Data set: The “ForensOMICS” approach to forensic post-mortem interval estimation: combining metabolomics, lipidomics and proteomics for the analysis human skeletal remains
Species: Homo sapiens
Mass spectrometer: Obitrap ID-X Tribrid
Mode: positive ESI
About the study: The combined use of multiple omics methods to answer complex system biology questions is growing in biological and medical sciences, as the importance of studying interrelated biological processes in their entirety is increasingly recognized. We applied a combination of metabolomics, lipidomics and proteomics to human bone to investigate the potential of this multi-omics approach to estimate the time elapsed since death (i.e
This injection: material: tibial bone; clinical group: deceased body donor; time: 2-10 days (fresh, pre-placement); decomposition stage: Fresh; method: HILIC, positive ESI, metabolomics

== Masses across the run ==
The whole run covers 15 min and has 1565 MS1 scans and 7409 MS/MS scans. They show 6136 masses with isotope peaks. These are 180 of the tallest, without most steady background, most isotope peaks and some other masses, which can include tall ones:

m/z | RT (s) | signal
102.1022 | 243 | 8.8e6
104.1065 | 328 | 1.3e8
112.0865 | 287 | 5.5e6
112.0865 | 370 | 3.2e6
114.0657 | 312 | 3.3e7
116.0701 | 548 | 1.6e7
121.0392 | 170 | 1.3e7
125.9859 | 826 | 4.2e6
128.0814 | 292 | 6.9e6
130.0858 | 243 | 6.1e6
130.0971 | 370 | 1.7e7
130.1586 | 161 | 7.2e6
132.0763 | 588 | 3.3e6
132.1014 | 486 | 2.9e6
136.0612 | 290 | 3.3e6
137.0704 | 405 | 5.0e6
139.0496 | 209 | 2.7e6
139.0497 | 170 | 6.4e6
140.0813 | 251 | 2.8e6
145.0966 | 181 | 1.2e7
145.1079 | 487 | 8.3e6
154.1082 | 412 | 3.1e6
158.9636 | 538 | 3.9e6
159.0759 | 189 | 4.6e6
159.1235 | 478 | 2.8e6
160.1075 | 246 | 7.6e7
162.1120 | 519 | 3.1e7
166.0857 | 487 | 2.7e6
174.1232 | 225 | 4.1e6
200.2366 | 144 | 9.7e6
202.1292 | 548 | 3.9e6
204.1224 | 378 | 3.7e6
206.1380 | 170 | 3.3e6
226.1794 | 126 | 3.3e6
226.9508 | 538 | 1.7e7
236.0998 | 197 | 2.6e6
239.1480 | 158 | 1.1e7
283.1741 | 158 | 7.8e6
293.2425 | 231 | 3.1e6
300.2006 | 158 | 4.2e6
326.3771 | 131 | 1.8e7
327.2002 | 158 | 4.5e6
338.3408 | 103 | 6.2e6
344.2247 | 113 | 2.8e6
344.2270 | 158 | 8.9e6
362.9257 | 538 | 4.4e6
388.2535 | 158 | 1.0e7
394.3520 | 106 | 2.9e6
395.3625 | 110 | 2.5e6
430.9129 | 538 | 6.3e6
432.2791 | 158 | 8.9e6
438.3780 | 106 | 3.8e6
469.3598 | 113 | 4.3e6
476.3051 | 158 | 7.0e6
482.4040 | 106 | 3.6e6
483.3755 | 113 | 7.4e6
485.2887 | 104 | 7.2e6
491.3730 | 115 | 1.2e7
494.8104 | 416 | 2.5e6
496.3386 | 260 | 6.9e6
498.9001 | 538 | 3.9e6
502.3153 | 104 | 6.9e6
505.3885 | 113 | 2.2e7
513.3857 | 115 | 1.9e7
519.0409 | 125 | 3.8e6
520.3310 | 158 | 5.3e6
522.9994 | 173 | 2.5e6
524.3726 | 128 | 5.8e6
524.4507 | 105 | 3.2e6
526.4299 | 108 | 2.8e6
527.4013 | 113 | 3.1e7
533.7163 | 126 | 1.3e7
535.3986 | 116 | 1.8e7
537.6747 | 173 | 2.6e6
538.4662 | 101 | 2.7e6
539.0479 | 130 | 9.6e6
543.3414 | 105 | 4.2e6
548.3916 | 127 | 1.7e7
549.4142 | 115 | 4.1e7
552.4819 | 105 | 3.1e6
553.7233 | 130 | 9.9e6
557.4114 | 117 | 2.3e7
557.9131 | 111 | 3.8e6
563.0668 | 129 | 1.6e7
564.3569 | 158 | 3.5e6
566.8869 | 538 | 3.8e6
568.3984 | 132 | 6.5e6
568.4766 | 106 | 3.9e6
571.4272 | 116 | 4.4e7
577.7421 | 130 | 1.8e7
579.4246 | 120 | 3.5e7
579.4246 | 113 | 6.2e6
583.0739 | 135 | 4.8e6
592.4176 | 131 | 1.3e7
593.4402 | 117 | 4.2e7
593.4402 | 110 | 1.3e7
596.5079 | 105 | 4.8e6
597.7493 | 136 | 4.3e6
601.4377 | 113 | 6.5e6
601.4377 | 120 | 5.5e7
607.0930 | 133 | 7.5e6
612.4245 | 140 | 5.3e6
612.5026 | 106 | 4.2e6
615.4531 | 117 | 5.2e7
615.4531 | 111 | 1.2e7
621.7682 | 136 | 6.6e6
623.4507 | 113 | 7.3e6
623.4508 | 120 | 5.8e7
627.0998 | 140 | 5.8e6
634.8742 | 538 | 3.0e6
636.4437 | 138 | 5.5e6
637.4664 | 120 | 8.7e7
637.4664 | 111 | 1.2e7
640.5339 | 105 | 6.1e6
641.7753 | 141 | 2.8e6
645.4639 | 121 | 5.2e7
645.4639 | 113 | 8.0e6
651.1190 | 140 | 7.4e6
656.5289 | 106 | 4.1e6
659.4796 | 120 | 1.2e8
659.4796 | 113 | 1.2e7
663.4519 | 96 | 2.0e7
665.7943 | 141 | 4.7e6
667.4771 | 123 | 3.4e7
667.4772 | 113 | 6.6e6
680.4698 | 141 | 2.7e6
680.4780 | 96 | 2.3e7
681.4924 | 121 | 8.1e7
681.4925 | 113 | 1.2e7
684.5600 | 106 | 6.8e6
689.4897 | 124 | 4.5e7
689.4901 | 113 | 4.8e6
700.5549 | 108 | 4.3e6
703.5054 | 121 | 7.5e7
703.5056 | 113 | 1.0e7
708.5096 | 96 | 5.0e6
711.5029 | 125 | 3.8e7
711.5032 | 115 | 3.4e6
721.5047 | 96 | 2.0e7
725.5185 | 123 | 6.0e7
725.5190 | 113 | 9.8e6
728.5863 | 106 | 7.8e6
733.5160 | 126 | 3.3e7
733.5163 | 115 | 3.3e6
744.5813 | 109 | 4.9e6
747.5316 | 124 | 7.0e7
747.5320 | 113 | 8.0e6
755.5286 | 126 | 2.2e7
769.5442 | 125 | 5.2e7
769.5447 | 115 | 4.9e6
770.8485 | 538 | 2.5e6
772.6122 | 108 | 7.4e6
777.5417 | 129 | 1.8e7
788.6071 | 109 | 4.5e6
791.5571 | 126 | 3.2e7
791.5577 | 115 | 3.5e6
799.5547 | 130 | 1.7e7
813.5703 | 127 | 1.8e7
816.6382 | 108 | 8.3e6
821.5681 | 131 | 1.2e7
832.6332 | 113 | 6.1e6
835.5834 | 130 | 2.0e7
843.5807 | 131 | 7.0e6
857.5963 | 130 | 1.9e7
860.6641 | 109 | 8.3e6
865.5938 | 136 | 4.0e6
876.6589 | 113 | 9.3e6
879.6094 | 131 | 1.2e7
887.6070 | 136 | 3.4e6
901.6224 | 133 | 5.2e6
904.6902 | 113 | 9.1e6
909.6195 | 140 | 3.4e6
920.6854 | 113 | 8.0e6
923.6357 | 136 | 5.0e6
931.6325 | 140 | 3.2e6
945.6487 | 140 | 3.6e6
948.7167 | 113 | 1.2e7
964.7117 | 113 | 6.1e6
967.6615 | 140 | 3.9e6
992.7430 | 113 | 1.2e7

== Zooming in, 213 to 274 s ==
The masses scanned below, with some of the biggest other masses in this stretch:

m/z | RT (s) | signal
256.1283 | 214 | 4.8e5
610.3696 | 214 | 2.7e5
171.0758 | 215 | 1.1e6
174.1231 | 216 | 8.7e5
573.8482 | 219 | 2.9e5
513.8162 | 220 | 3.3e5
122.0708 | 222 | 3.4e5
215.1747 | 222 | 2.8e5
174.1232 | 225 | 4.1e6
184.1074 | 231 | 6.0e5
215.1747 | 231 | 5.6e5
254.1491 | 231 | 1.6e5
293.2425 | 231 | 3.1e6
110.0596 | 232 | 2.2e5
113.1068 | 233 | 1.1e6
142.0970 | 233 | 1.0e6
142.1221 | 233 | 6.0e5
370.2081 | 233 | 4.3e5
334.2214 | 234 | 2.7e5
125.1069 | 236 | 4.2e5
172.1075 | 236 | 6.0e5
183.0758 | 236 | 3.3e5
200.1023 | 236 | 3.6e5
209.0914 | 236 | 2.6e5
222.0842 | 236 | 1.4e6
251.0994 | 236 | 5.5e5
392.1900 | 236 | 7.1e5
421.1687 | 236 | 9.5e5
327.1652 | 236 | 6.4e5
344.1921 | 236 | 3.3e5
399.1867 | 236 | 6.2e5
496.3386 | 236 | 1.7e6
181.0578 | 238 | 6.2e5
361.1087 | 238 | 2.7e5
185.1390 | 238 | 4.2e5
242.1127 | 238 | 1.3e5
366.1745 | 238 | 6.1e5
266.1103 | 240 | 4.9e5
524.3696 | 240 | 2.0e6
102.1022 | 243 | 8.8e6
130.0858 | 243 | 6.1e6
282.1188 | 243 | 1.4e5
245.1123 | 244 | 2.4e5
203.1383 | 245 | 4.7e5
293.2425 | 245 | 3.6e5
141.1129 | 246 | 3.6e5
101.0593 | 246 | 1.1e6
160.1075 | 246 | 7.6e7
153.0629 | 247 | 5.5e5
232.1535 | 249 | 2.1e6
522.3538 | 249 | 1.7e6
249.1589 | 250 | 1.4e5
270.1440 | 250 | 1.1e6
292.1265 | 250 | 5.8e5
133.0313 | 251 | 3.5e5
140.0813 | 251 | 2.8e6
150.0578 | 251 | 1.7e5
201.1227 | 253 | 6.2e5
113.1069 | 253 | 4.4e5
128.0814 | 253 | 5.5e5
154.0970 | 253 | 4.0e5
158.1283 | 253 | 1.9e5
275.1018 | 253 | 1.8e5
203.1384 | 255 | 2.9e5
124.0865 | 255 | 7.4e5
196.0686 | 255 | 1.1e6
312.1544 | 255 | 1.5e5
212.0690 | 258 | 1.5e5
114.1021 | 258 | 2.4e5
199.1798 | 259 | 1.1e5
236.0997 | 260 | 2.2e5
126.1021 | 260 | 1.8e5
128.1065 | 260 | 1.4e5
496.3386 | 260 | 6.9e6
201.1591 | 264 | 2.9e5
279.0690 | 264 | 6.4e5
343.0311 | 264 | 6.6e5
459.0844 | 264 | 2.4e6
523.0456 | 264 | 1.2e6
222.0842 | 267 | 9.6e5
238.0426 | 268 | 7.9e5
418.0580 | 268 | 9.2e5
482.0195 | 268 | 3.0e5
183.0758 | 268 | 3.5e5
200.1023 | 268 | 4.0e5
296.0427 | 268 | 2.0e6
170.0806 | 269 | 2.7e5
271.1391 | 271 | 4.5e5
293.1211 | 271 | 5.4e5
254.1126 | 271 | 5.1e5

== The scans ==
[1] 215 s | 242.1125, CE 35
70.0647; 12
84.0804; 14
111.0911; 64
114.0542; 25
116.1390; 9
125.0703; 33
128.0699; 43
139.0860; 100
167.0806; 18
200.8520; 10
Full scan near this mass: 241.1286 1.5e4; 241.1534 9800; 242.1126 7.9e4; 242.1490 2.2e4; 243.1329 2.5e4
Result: Ion C10H16N3O4+, likely [M+H]+ of C10H15N3O4; structure open. (p = 0.72).
Annotated peaks:
70.0647: C4H8N+ (loss of C6H8N2O4)
84.0804: C5H10N+ (loss of C5H6N2O4)
111.0911: C6H11N2+ (loss of C4H5NO4)
114.0542: C5H8NO2+ (loss of C5H8N2O2)
125.0703: C6H9N2O+ (loss of C4H7NO3)
128.0699: C6H10NO2+ (loss of C4H6N2O2)
139.0860: C7H11N2O+ (loss of C3H5NO3)
167.0806: C8H11N2O2+ (loss of C2H5NO2)

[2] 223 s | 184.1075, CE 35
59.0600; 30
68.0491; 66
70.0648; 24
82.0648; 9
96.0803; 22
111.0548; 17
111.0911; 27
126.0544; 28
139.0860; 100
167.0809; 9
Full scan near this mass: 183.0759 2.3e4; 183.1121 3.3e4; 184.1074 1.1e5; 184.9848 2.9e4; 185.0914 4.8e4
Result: Ion C8H14N3O2+, likely [M+H]+ of C8H13N3O2; structure open. (p = 0.94).
Annotated peaks:
59.0600: C2H7N2+ (loss of C6H7NO2)
68.0491: C4H6N+ (loss of C4H8N2O2)
70.0648: C4H8N+ (loss of C4H6N2O2)
82.0648: C5H8N+ (loss of C3H6N2O2)
96.0803: C6H10N+ (loss of C2H4N2O2)
111.0548: C5H7N2O+ (loss of C3H7NO)
111.0911: C6H11N2+ (loss of C2H3NO2)
126.0544: C6H8NO2+ (loss of C2H6N2)
139.0860: C7H11N2O+ (loss of CH3NO)
167.0809: C8H11N2O2+ (loss of NH3)

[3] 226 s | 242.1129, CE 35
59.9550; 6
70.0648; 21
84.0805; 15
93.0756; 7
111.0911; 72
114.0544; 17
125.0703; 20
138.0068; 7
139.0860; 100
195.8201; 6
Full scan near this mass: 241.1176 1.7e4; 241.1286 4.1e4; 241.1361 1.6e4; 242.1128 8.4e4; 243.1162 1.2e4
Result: Ion C10H16N3O4+, likely [M+H]+ of C10H15N3O4; structure open. (p = 0.75). Class: Carboxylic acids and derivatives.
Annotated peaks:
70.0648: C4H8N+ (loss of C6H8N2O4)
84.0805: C5H10N+ (loss of C5H6N2O4)
111.0911: C6H11N2+ (loss of C4H5NO4)
114.0544: C5H8NO2+ (loss of C5H8N2O2)
125.0703: C6H9N2O+ (loss of C4H7NO3)
139.0860: C7H11N2O+ (loss of C3H5NO3)

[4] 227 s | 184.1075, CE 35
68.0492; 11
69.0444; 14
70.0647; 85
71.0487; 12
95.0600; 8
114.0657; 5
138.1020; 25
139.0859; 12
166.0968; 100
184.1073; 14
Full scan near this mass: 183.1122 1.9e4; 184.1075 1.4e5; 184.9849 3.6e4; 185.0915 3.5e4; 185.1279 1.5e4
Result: Composition C8H14N3O2+; not identified further. (p = 1.00).
Annotated peaks:
68.0492: C4H6N+ (loss of C4H8N2O2)
69.0444: C3H5N2+ (loss of C5H9NO2)
70.0647: C4H8N+ (loss of C4H6N2O2)
71.0487: C4H7O+ (loss of C4H7N3O)
95.0600: C5H7N2+ (loss of C3H7NO2)
114.0657: C4H8N3O+ (loss of C4H6O)
138.1020: C7H12N3+ (loss of CH2O2)
139.0859: C7H11N2O+ (loss of CH3NO)
166.0968: C8H12N3O+ (loss of H2O)
184.1073: precursor

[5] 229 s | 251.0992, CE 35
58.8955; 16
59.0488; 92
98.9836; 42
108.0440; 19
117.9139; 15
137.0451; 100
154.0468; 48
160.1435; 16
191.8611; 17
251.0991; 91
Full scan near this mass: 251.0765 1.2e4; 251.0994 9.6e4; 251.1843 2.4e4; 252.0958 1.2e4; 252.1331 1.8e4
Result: Composition C10H16N2NaO4+; not identified further. Another ion of the same compound would help confirm this.

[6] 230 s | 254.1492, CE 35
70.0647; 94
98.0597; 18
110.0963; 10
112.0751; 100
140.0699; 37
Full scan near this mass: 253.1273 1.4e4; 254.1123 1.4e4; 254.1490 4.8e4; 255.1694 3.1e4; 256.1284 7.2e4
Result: Ion C12H20N3O3+, likely [M+H]+ of C12H19N3O3; structure open. (p = 0.80).
Annotated peaks:
70.0647: C4H8N+ (loss of C8H12N2O3)
98.0597: C5H8NO+ (loss of C7H12N2O2)
110.0963: C7H12N+ (loss of C5H8N2O3)
112.0751: C6H10NO+ (loss of C6H10N2O2)
140.0699: C7H10NO2+ (loss of C5H10N2O)
Chance of each structure for C12H19N3O3 [M+H]+:
CC(=O)N1CCCC1C(=O)N1CCCC1C(N)=O (0.35)
other (0.65)

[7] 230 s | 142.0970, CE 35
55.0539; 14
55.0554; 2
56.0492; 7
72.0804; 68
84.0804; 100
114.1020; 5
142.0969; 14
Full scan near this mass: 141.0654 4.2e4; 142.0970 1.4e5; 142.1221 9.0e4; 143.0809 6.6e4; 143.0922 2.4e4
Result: Ion C6H12N3O+, likely [M+H]+ of C6H11N3O; structure open. (p = 0.88).
Annotated peaks:
55.0539: C4H7+ (loss of C2H5N3O)
56.0492: C3H6N+ (loss of C3H6N2O)
72.0804: C4H10N+ (loss of C2H2N2O)
84.0804: C5H10N+ (loss of CH2N2O)
114.1020: C5H12N3+ (loss of CO)
142.0969: precursor
Chance of each structure for C6H11N3O [M+H]+:
2-amino-4-propan-2-yl-1,4-dihydroimidazol-5-one, CC(C)C1N=C(N)NC1=O (0.04)
2-amino-4-propyl-1,4-dihydroimidazol-5-one, CCCC1N=C(N)NC1=O (0.03)
4-amino-5-ethyl-5-methyl-1H-imidazol-2-one, CCC1(C)NC(=O)N=C1N (0.03)
2-amino-4-ethyl-4-methyl-1H-imidazol-5-one, CCC1(C)N=C(N)NC1=O (0.03)
other (0.87)

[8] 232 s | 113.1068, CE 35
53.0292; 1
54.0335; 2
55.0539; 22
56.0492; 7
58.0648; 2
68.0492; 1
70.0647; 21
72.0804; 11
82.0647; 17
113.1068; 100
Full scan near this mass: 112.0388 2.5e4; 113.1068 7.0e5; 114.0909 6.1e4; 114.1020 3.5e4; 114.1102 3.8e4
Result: Composition C6H13N2+; not identified further. (p = 1.00).
Annotated peaks:
54.0335: C3H4N+ (loss of C3H9N)
55.0539: C4H7+ (loss of C2H6N2)
56.0492: C3H6N+ (loss of C3H7N)
58.0648: C3H8N+ (loss of C3H5N)
70.0647: C4H8N+ (loss of C2H5N)
72.0804: C4H10N+ (loss of C2H3N)
82.0647: C5H8N+ (loss of CH5N)
113.1068: precursor

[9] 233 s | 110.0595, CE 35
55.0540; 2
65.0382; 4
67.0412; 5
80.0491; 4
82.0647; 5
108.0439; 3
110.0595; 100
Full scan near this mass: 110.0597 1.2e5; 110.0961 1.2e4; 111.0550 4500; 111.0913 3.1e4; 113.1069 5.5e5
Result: Ion C6H8NO+, likely [M+H]+ of C6H7NO; structure open. (p = 0.95).
Annotated peaks:
55.0540: C4H7+ (loss of C2HNO)
65.0382: C5H5+ (loss of CH3NO)
80.0491: C5H6N+ (loss of CH2O)
82.0647: C5H8N+ (loss of CO)
110.0595: precursor
Chance of each structure for C6H7NO [M+H]+:
3-Hydroxy-2-methylpyridine, Cc1ncccc1O (0.14)
6-Methyl-3-hydroxypyridine, Cc1ccc(O)cn1 (0.04)
other (0.82)

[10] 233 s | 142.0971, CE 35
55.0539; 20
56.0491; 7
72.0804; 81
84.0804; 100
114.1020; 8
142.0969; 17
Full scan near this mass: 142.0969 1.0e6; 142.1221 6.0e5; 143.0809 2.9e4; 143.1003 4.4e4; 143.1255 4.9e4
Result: Composition C6H12N3O+; not identified further. (p = 0.99).
Annotated peaks:
55.0539: C4H7+ (loss of C2H5N3O)
56.0491: C3H6N+ (loss of C3H6N2O)
72.0804: C4H10N+ (loss of C2H2N2O)
84.0804: C5H10N+ (loss of CH2N2O)
114.1020: C5H12N3+ (loss of CO)
142.0969: precursor

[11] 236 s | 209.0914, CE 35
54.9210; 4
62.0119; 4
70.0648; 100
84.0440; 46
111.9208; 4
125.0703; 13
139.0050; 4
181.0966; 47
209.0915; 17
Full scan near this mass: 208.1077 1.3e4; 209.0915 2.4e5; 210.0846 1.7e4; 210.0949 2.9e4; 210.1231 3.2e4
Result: Composition C10H13N2O3+; not identified further. (p = 1.00). Class: Carboxylic acids and derivatives.
Annotated peaks:
70.0648: C4H8N+ (loss of C6H5NO3)
84.0440: C4H6NO+ (loss of C6H7NO2)
125.0703: C6H9N2O+ (loss of C4H4O2)
181.0966: C9H13N2O2+ (loss of CO)
209.0915: precursor

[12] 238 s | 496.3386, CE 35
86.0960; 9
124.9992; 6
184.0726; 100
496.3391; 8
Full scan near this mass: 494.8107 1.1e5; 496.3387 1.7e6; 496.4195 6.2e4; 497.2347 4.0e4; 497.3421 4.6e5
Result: Composition C24H51NO7P+; not identified further. (p = 0.99).
Annotated peaks:
86.0960: C5H12N+
124.9992: C2H6O4P+
184.0726: C5H15NO4P+
496.3391: precursor

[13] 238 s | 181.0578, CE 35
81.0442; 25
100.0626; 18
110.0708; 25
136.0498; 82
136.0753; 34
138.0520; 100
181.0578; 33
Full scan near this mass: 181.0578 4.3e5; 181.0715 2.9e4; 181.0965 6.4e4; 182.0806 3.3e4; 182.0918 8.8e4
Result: Composition C6H10N2NaO3+; not identified further. Another ion of the same compound would help confirm this. (p = 0.98).
Annotated peaks:
81.0442: C4H5N2+ (loss of C2H5NaO3)
138.0520: C5H9NNaO2+ (loss of HNCO)
181.0578: precursor

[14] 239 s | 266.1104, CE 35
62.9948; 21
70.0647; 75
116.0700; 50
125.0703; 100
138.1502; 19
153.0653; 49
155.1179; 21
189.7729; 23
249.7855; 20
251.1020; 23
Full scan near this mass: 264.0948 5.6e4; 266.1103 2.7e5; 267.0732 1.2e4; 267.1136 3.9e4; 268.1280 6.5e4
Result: Composition C10H17N3NaO4+; not identified further. Another ion of the same compound would help confirm this. (p = 0.96).
Annotated peaks:
70.0647: C4H8N+ (loss of C6H9N2NaO4)
116.0700: C5H10NO2+ (loss of C5H7N2NaO2)
125.0703: C6H9N2O+ (loss of C4H8NNaO3)
153.0653: C7H9N2O2+ (loss of C3H8NNaO2)
155.1179: C8H15N2O+ (loss of C2H2NNaO3)

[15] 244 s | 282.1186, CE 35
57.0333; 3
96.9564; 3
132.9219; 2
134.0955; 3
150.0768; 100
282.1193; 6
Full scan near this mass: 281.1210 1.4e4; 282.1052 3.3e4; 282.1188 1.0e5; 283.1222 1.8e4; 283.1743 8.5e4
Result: Composition C11H16N5O4+; not identified further. (p = 1.00).
Annotated peaks:
150.0768: C6H8N5+ (loss of C5H8O4)
282.1193: precursor

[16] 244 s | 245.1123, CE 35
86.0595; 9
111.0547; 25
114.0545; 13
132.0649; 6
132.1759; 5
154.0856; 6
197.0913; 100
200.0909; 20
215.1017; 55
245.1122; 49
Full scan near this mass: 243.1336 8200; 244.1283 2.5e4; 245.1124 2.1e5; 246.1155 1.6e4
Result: Ion formula probably C10H17N2O5+. (p = 0.78).
Annotated peaks:
86.0595: C4H8NO+ (loss of C6H9NO4)
111.0547: C5H7N2O+ (loss of C5H10O4)
114.0545: C5H8NO2+ (loss of C5H9NO3)
132.0649: C5H10NO3+ (loss of C5H7NO2)
154.0856: C8H12NO2+ (loss of C2H5NO3)
197.0913: C9H13N2O3+ (loss of CH4O2)
200.0909: C9H14NO4+ (loss of CH3NO)
215.1017: C9H15N2O4+ (loss of CH2O)
245.1122: precursor

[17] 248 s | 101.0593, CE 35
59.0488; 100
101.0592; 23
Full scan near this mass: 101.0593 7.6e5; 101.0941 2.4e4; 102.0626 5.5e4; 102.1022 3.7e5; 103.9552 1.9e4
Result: Composition C5H9O2+; not identified further. Possibly formed in the source. (p = 0.98).
Annotated peaks:
59.0488: C3H7O+ (loss of C2H2O)
101.0592: precursor

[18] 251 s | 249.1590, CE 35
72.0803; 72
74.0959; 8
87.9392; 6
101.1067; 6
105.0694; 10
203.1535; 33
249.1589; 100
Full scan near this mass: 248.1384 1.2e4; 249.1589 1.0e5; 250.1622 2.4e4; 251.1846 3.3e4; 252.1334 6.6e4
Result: Composition C14H21N2O2+; not identified further. (p = 0.98).
Annotated peaks:
72.0803: C4H10N+ (loss of C10H11NO2)
74.0959: C4H12N+ (loss of C10H9NO2)
101.1067: C5H13N2+ (loss of C9H8O2)
105.0694: C8H9+ (loss of C6H12N2O2)
203.1535: C13H19N2+ (loss of CH2O2)
249.1589: precursor

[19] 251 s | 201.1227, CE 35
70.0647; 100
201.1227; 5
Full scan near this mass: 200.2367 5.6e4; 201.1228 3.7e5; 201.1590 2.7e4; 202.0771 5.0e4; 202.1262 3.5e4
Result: Ion C9H17N2O3+, likely [M+H]+ of C9H16N2O3; structure open. (p = 0.97).
Annotated peaks:
70.0647: C4H8N+ (loss of C5H9NO3)
201.1227: precursor

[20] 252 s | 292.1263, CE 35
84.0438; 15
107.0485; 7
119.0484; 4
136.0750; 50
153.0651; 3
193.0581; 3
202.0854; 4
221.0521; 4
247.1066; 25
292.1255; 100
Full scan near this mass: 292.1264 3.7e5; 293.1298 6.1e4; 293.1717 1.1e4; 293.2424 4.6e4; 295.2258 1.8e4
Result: Ion C12H19N3NaO4+, likely [M+Na]+ of C12H19N3O4; structure open. Another ion of the same compound would help confirm this. (p = 0.91).
Annotated peaks:
84.0438: C4H6NO+
107.0485: C7H7O+ (loss of C5H12N3NaO3)
119.0484: C8H7O+ (loss of C4H12N3NaO3)
136.0750: C8H10NO+ (loss of C4H9N2NaO3)
153.0651: C7H9N2O2+ (loss of C5H10NNaO2)
193.0581: C7H10N2NaO3+ (loss of C5H9NO)
202.0854: C12H12NO2+
221.0521: C8H10N2NaO4+ (loss of C4H9N)
292.1255: precursor

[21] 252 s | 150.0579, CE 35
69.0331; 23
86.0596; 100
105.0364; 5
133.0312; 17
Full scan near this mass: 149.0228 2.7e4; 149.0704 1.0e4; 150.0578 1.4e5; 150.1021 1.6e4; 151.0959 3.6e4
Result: Ion C5H12NO2S+, likely [M+H]+ of C5H11NO2S; structure open. (p = 0.96).
Annotated peaks:
69.0331: C4H5O+
86.0596: C4H8NO+ (loss of CH4OS)
105.0364: C4H9OS+ (loss of CH3NO)
133.0312: C5H9O2S+ (loss of NH3)
Chance of each structure for C5H11NO2S [M+H]+:
4-methylsulfinylbutanamide, CS(=O)CCCC(N)=O (0.11)
other (0.89)

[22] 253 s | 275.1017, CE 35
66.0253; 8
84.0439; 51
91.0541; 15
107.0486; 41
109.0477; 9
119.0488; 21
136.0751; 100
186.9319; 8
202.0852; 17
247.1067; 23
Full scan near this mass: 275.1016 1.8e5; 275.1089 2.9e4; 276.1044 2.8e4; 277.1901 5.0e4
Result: Ion formula probably C14H15N2O4+. (p = 0.81).
Annotated peaks:
84.0439: C4H6NO+ (loss of C10H9NO3)
91.0541: C7H7+ (loss of C7H8N2O4)
107.0486: C7H7O+ (loss of C7H8N2O3)
119.0488: C8H7O+ (loss of C6H8N2O3)
136.0751: C8H10NO+ (loss of C6H5NO3)
202.0852: C12H12NO2+ (loss of C2H3NO2)
247.1067: C13H15N2O3+ (loss of CO)

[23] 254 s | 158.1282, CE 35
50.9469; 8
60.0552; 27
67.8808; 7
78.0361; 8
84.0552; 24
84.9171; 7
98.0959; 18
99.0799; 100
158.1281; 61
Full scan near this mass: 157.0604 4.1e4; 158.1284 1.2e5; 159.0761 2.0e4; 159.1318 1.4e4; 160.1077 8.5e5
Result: Ion C7H16N3O+, likely [M+H]+ of C7H15N3O; structure open. (p = 0.93).
Annotated peaks:
84.0552: C3H6N3+ (loss of C4H10O)
98.0959: C6H12N+ (loss of CH4N2O)
99.0799: C6H11O+ (loss of CH5N3)
158.1281: precursor
Chance of each structure for C7H15N3O [M+H]+:
2-(5-oxohexyl)guanidine, CC(=O)CCCCN=C(N)N (0.45)
other (0.55)

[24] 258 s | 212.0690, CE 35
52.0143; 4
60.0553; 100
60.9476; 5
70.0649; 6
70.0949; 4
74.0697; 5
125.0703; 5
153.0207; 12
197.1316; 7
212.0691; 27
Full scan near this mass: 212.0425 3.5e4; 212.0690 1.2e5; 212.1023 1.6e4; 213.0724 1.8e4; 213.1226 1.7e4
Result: Ion C8H11ClN5+, likely [M+H]+ of C8H10ClN5; structure open. (p = 0.84).
Annotated peaks:
70.0649: C4H8N+ (loss of C4H3ClN4)
153.0207: C7H6ClN2+ (loss of CH5N3)
212.0691: precursor
Chance of each structure for C8H10ClN5 [M+H]+:
Chlorophenylbiguanide, N=C(N)NC(=N)Nc1cccc(Cl)c1 (0.36)
2-(4-chlorophenyl)-1-(diaminomethylidene)guanidine, NC(N)=NC(N)=Nc1ccc(Cl)cc1 (0.29)
2-(2-chlorophenyl)-1-(diaminomethylidene)guanidine, NC(N)=NC(N)=Nc1ccccc1Cl (0.05)
other (0.30)

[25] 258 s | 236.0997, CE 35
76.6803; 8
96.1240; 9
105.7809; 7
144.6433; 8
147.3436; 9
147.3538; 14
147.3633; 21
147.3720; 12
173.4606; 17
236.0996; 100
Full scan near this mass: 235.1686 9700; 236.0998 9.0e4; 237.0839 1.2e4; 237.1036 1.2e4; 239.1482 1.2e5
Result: Composition C9H15N3NaO3+; not identified further. Another ion of the same compound would help confirm this.

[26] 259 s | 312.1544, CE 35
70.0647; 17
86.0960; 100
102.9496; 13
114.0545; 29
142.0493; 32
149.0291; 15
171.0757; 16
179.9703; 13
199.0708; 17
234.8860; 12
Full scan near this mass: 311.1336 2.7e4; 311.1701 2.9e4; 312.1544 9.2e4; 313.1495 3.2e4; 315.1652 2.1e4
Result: Ion formula probably C14H22N3O5+. (p = 0.85).
Annotated peaks:
70.0647: C4H8N+
86.0960: C5H12N+
114.0545: C5H8NO2+ (loss of C9H14N2O3)
142.0493: C6H8NO3+ (loss of C8H14N2O2)
171.0757: C7H11N2O3+ (loss of C7H11NO2)
199.0708: C8H11N2O4+ (loss of C6H11NO)

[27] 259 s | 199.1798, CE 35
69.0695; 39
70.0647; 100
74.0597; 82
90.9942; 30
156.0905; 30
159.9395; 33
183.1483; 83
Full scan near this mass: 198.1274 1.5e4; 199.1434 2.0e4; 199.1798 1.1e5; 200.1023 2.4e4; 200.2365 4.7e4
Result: Ion formula probably C11H23N2O+. (p = 0.86).
Annotated peaks:
69.0695: C5H9+ (loss of C6H14N2O)
70.0647: C4H8N+ (loss of C7H15NO)
74.0597: C3H8NO+ (loss of C8H15N)
183.1483: C10H19N2O+ (loss of CH4)

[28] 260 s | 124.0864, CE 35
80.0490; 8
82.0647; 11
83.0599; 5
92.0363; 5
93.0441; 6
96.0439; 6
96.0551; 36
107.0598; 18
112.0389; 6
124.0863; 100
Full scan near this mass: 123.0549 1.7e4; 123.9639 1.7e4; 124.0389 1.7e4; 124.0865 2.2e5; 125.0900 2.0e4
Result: Composition C6H10N3+; not identified further. (p = 1.00).
Annotated peaks:
80.0490: C5H6N+ (loss of CH4N2)
82.0647: C5H8N+ (loss of CH2N2)
83.0599: C4H7N2+ (loss of C2H3N)
92.0363: C5H4N2+•
93.0441: C5H5N2+ (loss of CH5N)
96.0551: C4H6N3+ (loss of C2H4)
107.0598: C6H7N2+ (loss of NH3)
124.0863: precursor

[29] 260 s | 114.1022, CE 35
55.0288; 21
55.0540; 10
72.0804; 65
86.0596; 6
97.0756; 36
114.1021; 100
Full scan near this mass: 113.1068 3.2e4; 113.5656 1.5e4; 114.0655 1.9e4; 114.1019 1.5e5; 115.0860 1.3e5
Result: Ion C5H12N3+, likely [M+H]+ of C5H11N3; structure open. (p = 0.96).
Annotated peaks:
55.0288: C2H3N2+ (loss of C3H9N)
55.0540: C4H7+ (loss of CH5N3)
72.0804: C4H10N+ (loss of CH2N2)
97.0756: C5H9N2+ (loss of NH3)
114.1021: precursor
Chance of each structure for C5H11N3 [M+H]+:
2-but-3-enylguanidine, C=CCCN=C(N)N (0.05)
pyrrolidine-1-carboximidamide, N=C(N)N1CCCC1 (0.05)
4,5,6,7-tetrahydro-1H-1,3-diazepin-2-amine, NC1=NCCCCN1 (0.03)
other (0.87)

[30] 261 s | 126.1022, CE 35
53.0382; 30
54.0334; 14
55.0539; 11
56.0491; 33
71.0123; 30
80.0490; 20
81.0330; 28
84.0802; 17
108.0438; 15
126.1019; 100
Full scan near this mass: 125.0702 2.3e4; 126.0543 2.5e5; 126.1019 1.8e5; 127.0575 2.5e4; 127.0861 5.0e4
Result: Ion C6H12N3+, likely [M+H]+ of C6H11N3; structure open. (p = 0.86) The spectrum may be mixed.
Annotated peaks:
53.0382: C4H5+ (loss of C2H7N3)
54.0334: C3H4N+ (loss of C3H8N2)
55.0539: C4H7+ (loss of C2H5N3)
56.0491: C3H6N+ (loss of C3H6N2)
80.0490: C5H6N+ (loss of CH6N2)
84.0802: C5H10N+ (loss of CH2N2)
126.1019: precursor

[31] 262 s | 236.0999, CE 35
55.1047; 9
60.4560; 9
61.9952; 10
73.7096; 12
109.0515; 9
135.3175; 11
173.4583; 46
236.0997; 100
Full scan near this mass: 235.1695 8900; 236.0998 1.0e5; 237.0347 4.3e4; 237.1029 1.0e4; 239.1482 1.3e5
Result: Composition C9H15N3NaO3+; not identified further. Another ion of the same compound would help confirm this.

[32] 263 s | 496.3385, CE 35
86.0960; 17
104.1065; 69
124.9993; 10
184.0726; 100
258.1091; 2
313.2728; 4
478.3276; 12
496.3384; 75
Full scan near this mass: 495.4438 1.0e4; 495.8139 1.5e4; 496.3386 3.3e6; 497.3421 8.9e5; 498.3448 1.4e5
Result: LPC 16:0, C24H50NO7P, [M+H]+; lysophosphatidylcholine by its class-specific fragments.
Annotated peaks:
86.0960: C5H12N+
104.1065: C5H14NO+
124.9993: C2H6O4P+
184.0726: C5H15NO4P+
313.2728: C19H37O3+ (loss of C5H14NO4P)
478.3276: C24H49NO6P+ (loss of H2O)
496.3384: precursor

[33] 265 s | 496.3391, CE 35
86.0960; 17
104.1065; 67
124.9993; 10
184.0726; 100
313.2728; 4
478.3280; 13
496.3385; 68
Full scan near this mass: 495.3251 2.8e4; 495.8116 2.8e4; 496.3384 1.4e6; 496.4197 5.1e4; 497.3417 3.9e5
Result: Level 3: LPC 16:0 | C24H50NO7P | [M+H]+. Branching and the place of the chain on the backbone are not determined.
Annotated peaks:
86.0960: C5H12N+
104.1065: C5H14NO+
124.9993: C2H6O4P+
184.0726: C5H15NO4P+
478.3280: C24H49NO6P+ (loss of H2O)
496.3385: precursor

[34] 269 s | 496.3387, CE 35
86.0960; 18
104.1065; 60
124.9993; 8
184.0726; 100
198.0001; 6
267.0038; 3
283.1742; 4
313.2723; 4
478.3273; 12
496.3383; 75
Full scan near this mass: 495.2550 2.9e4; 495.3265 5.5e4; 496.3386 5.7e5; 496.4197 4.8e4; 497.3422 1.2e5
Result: [M+H]+ of LPC 16:0, C24H50NO7P (rule-based lipid annotation).
Annotated peaks:
86.0960: C5H12N+
104.1065: C5H14NO+
124.9993: C2H6O4P+
184.0726: C5H15NO4P+
313.2723: C19H37O3+ (loss of C5H14NO4P)
478.3273: C24H49NO6P+ (loss of H2O)
496.3383: precursor

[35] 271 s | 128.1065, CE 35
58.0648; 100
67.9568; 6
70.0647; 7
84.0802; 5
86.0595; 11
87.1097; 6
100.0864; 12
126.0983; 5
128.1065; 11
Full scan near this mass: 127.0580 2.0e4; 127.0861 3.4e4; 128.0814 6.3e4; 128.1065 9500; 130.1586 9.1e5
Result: Composition C7H14NO+; not identified further. (p = 1.00).
Annotated peaks:
58.0648: C3H8N+ (loss of C4H6O)
70.0647: C4H8N+ (loss of C3H6O)
84.0802: C5H10N+ (loss of C2H4O)
86.0595: C4H8NO+ (loss of C3H6)
128.1065: precursor

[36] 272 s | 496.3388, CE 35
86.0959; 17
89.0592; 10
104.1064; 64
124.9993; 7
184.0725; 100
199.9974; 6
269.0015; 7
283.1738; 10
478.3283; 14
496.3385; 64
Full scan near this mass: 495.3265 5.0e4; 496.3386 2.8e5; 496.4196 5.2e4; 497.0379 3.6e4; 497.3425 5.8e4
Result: Fragments are those of a lysophosphatidylcholine. Mass fits LPC 16:0, C24H50NO7P, as [M+H]+.
Annotated peaks:
86.0959: C5H12N+
104.1064: C5H14NO+
124.9993: C2H6O4P+
184.0725: C5H15NO4P+
478.3283: C24H49NO6P+ (loss of H2O)
496.3385: precursor

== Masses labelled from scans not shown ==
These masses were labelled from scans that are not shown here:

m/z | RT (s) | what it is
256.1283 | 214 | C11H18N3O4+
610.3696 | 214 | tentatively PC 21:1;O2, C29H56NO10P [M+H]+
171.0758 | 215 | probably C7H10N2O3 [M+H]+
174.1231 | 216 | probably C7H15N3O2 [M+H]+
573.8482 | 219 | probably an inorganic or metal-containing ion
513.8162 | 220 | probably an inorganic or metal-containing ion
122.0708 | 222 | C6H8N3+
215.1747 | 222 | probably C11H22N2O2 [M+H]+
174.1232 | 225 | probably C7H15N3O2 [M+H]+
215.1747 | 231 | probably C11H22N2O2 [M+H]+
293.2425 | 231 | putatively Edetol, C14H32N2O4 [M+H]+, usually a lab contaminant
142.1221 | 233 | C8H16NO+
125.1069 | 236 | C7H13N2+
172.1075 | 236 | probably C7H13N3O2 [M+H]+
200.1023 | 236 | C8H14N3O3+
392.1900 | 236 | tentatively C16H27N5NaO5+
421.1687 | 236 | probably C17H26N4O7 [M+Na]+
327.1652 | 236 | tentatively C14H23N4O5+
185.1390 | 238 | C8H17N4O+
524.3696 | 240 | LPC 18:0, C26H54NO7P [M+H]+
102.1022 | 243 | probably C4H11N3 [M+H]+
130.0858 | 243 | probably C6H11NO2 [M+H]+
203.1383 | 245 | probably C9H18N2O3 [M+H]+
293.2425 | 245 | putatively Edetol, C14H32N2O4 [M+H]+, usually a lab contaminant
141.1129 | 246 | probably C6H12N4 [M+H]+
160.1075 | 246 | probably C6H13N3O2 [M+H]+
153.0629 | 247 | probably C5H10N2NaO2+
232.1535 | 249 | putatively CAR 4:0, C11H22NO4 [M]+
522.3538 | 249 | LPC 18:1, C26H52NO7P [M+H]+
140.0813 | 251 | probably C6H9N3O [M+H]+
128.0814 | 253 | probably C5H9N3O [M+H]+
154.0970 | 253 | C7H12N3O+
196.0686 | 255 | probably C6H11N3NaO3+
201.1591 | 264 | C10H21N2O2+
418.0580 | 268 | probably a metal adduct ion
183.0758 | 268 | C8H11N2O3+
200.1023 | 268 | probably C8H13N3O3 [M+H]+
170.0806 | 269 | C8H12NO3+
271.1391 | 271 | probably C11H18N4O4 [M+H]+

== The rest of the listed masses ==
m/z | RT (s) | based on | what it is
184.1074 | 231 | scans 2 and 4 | probably C8H13N3O2 [M+H]+
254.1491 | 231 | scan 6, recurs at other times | probably C12H19N3O3 [M+H]+ (perhaps background, or a peak's tail)
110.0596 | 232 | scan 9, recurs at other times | probably C6H7NO [M+H]+ (perhaps background, or a peak's tail)
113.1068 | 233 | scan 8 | C6H13N2+
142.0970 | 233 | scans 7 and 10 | probably C6H11N3O [M+H]+
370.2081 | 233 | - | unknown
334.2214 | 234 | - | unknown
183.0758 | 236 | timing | probably [M+H-NH3]+ of the molecule that gives 200.1023 (C8H13N3O3)
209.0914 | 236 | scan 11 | C10H13N2O3+
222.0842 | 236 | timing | probably [M+Na]+ of the molecule that gives 200.1023 (C8H13N3O3)
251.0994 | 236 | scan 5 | probably C10H16N2NaO4+
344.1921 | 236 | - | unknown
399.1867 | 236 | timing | probably [M+H]+ of the molecule that gives 421.1687 (C17H26N4O7)
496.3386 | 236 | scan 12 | C24H51NO7P+
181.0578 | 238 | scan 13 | probably C6H10N2NaO3+
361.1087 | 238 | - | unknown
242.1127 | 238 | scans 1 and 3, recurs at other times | probably C10H15N3O4 [M+H]+ (perhaps background, or a peak's tail)
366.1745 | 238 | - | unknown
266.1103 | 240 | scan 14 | probably C10H17N3NaO4+
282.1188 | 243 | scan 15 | C11H16N5O4+
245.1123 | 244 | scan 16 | tentatively C10H17N2O5+
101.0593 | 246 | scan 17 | probably C5H9O2+
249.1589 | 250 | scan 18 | C14H21N2O2+
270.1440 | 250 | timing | probably [M+H]+ of the molecule that gives 292.1265 (C12H19N3O4)
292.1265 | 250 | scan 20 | probably C12H19N3O4 [M+Na]+
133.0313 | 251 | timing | probably [M+H-NH3]+ of the molecule that gives 150.0578 (C5H11NO2S)
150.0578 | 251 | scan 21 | probably C5H11NO2S [M+H]+
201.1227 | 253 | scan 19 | probably C9H16N2O3 [M+H]+
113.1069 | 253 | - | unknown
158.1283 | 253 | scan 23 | probably C7H15N3O [M+H]+
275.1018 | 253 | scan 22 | tentatively C14H15N2O4+
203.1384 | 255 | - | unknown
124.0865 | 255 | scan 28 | C6H10N3+
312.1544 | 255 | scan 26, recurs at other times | tentatively C14H22N3O5+ (perhaps background, or a peak's tail)
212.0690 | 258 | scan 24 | probably C8H10ClN5 [M+H]+
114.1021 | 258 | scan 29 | probably C5H11N3 [M+H]+
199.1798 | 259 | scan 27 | tentatively C11H23N2O+
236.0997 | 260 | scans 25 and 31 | probably C9H15N3NaO3+
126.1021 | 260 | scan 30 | probably C6H11N3 [M+H]+ (the spectrum may be mixed)
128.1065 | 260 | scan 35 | C7H14NO+
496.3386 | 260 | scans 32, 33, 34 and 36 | LPC 16:0, C24H50NO7P [M+H]+
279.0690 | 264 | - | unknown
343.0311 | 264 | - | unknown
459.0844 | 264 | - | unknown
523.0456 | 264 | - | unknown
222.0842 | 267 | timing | probably [M+Na]+ of the molecule that gives 200.1023 (C8H13N3O3)
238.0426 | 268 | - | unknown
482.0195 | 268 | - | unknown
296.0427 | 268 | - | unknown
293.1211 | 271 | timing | probably [M+Na]+ of the molecule that gives 271.1391 (C11H18N4O4)
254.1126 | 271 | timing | probably [M+H-NH3]+ of the molecule that gives 271.1391 (C11H18N4O4)

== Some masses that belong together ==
- At 236 s, 2 masses probably come from one molecule, C17H26N4O7: 421.1687 [M+Na]+ and 399.1867 [M+H]+.
- At 236 s, 3 masses probably come from one molecule, C8H13N3O3: 200.1023 [M+H]+, 222.0842 [M+Na]+ and 183.0758 [M+H-NH3]+.
- At 250 s, 2 masses probably come from one molecule, C12H19N3O4: 292.1265 [M+Na]+ and 270.1440 [M+H]+.
- At 251 s, 2 masses probably come from one molecule, C5H11NO2S: 150.0578 [M+H]+ and 133.0313 [M+H-NH3]+.
- At 268 s, 2 masses probably come from one molecule, C8H13N3O3: 200.1023 [M+H]+ and 222.0842 [M+Na]+.
- At 271 s, 3 masses probably come from one molecule, C11H18N4O4: 271.1391 [M+H]+, 293.1211 [M+Na]+ and 254.1126 [M+H-NH3]+.